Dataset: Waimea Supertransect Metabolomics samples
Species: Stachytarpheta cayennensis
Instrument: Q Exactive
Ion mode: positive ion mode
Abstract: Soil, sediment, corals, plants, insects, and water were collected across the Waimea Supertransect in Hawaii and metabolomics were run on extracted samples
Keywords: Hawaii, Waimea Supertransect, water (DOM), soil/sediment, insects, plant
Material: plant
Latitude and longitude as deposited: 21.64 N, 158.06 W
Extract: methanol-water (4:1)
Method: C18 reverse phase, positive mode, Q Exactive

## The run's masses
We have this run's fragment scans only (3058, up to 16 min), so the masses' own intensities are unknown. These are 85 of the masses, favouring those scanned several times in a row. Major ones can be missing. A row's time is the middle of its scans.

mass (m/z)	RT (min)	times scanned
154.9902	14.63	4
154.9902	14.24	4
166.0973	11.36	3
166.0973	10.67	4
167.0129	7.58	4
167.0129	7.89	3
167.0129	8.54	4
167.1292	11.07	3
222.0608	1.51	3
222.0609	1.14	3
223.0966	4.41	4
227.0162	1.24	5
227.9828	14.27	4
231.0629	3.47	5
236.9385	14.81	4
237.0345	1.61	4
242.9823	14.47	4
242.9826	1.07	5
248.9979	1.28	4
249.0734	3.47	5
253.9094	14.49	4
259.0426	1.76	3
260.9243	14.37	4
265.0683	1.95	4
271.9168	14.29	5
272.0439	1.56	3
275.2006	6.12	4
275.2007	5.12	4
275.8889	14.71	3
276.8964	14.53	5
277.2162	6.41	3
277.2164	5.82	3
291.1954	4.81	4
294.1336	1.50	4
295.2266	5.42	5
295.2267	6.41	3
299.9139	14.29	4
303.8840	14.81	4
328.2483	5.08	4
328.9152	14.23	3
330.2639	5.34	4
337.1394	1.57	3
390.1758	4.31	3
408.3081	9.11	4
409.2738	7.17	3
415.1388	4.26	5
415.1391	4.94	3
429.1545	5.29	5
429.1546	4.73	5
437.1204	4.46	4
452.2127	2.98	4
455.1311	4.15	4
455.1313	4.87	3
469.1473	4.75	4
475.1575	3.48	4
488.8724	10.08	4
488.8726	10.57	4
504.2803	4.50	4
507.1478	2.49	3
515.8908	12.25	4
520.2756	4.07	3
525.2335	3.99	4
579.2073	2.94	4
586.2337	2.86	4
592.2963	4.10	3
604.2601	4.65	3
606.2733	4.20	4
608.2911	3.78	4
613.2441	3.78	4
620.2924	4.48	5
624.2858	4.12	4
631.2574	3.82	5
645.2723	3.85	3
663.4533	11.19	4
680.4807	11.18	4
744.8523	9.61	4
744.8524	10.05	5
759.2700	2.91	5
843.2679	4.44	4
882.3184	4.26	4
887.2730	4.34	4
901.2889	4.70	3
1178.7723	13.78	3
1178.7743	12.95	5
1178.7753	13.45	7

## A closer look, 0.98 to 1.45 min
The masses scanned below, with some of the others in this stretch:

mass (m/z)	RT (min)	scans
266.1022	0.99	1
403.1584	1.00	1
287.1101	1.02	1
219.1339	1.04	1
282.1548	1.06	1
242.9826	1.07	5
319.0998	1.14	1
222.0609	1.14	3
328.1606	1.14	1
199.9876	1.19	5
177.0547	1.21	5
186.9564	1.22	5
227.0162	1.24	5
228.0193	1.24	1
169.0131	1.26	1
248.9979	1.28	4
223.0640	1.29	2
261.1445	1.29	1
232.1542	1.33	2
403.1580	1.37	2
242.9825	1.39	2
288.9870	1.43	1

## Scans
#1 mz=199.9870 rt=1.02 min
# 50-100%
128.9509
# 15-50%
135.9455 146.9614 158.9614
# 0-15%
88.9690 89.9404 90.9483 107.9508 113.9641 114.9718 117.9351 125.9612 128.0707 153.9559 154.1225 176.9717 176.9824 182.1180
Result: Likely inorganic or metal-containing ion.

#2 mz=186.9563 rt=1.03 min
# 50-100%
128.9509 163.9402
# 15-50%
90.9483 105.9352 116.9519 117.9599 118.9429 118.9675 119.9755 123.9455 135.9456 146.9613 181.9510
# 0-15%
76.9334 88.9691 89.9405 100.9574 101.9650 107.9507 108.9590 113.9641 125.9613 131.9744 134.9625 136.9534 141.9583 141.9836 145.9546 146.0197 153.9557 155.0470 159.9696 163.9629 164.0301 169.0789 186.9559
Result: Likely inorganic or metal-containing ion.

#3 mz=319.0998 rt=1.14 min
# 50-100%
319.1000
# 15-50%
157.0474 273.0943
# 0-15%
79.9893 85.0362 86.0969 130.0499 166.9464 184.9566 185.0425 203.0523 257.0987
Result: C11H20NaO9+; most likely C11H20O9 as [M+Na]+. No structure assigned.
Peak assignments:
  157.0474 C5H10NaO4+
  185.0425 C6H10NaO5+
  203.0523 C6H12NaO6+
  273.0943 C10H18NaO7+ loss of CH2O2
  319.1000 C11H20NaO9+ precursor

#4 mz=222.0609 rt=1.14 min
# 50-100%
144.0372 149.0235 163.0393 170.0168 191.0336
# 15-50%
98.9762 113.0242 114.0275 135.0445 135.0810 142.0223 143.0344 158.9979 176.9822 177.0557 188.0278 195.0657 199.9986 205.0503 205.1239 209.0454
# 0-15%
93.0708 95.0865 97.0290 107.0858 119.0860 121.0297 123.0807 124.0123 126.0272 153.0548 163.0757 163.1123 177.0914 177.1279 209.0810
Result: Composition C7H12NO7+; not identified further. This scan alone may not settle the call. Much of the strong signal is not assigned to this ion.

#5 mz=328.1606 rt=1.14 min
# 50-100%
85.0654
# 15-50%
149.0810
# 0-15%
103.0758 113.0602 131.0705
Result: C12H26NO9+; most likely C12H22O9 as [M+NH4]+. No structure assigned.
Peak assignments:
  85.0654 C5H9O+
  103.0758 C5H11O2+
  113.0602 C6H9O2+
  131.0705 C6H11O3+
  149.0810 C6H13O4+

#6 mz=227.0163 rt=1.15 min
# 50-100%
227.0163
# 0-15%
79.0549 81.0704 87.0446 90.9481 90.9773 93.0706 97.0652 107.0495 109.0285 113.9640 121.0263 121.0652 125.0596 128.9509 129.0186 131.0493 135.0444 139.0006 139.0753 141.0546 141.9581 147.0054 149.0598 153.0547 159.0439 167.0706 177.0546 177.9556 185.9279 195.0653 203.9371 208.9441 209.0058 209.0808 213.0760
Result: Ion formula probably C7H8NaO7+.

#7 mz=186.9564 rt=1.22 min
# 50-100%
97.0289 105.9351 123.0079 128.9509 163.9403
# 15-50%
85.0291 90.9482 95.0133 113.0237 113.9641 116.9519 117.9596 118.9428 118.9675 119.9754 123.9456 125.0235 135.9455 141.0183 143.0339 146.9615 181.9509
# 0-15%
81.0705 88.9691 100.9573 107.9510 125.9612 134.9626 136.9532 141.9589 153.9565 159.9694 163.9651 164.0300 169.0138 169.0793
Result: Likely inorganic or metal-containing ion.

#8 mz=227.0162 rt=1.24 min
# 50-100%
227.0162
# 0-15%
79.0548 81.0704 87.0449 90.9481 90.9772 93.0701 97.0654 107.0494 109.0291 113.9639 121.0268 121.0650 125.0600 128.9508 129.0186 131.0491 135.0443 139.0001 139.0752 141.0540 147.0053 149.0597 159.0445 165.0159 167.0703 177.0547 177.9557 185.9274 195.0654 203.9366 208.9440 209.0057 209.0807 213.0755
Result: Ion formula probably C7H8NaO7+.

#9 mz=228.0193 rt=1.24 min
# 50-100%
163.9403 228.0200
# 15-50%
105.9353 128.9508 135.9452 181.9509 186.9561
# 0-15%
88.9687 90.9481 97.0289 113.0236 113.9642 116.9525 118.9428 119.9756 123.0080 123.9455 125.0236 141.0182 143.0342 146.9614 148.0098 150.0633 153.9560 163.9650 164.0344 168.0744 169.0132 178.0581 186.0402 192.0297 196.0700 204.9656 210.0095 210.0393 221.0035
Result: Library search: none. Formula: undetermined. Precursor loses H2O to 210.0095. By mass alone: 125.0236 C6H5O3+, 97.0289 C5H5O2+.

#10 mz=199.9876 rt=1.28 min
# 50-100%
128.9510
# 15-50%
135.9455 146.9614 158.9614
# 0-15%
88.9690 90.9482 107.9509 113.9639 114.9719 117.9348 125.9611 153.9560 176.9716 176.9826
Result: Likely inorganic or metal-containing ion.

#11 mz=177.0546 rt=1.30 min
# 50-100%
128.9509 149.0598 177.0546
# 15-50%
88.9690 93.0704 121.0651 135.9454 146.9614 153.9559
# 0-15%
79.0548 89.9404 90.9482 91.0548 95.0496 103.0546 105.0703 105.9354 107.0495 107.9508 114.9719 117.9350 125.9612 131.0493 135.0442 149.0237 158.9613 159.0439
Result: Ion formula probably C10H9O3+. Much of the strong signal is not assigned to this ion.

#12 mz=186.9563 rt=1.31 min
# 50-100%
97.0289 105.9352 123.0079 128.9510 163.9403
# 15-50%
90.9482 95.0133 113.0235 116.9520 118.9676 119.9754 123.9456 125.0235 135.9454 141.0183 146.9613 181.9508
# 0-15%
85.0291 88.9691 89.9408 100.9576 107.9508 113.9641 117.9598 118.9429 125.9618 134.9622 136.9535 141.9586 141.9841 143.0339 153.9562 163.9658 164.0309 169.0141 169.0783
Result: Likely inorganic or metal-containing ion.

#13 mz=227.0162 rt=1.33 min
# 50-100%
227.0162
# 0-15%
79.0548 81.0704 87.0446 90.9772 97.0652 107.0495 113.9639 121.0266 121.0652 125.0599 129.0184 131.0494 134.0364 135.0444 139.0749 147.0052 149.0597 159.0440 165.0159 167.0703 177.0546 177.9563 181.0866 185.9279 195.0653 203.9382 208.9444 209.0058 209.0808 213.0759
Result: Ion formula probably C7H8NaO7+.

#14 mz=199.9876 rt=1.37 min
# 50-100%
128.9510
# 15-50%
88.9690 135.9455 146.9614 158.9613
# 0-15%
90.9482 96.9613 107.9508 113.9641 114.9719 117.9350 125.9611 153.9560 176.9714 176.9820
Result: Likely inorganic or metal-containing ion.

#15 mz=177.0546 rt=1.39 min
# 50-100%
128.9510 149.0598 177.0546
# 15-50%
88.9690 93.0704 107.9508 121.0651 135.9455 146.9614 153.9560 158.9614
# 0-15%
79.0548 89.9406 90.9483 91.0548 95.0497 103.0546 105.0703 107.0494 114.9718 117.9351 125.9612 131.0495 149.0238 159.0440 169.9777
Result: Ion formula probably C10H9O3+. Much of the strong signal is not assigned to this ion.

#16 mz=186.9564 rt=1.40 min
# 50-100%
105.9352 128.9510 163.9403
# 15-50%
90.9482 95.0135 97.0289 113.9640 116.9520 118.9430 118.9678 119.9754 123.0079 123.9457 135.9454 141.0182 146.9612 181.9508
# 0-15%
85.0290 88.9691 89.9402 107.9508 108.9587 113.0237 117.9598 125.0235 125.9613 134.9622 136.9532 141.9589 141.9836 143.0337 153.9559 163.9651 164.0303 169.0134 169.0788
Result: Likely inorganic or metal-containing ion.

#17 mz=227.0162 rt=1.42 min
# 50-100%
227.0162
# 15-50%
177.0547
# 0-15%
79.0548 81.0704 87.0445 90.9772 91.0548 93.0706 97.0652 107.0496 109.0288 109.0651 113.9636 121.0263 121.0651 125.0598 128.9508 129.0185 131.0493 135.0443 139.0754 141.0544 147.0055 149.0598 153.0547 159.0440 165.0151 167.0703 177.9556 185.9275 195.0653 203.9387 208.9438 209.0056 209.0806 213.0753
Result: Ion formula probably C7H8NaO7+.

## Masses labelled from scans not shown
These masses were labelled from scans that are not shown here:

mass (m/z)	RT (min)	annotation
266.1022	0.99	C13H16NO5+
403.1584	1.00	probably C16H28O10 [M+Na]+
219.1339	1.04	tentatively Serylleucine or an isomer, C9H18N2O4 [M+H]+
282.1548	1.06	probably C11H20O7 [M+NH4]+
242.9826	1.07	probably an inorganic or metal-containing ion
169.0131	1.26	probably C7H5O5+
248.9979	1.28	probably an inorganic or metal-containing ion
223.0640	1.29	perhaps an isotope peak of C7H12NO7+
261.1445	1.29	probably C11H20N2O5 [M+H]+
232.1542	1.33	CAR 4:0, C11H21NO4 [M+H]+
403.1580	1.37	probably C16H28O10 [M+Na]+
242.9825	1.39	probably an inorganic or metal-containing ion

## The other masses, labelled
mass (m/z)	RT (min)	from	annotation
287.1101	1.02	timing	probably [M+Na]+ of the molecule that gives 282.1548 (C11H20O7)
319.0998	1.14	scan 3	probably C11H20O9 [M+Na]+
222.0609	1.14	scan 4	probably C7H12NO7+ (the spectrum may be mixed)
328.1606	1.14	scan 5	probably C12H22O9 [M+NH4]+
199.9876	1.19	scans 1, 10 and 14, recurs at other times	probably an inorganic or metal-containing ion (perhaps background, or a peak's tail)
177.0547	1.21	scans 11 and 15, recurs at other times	tentatively C10H9O3+ (the spectrum may be mixed) (perhaps background, or a peak's tail)
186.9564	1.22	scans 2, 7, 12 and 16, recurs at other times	probably an inorganic or metal-containing ion (perhaps background, or a peak's tail)
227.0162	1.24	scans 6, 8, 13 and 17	tentatively C7H8NaO7+
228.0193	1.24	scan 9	unlabelled
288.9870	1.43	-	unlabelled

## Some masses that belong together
- At 1.06 min, 2 masses probably come from one molecule, C11H20O7: 282.1548 [M+NH4]+ and 287.1101 [M+Na]+.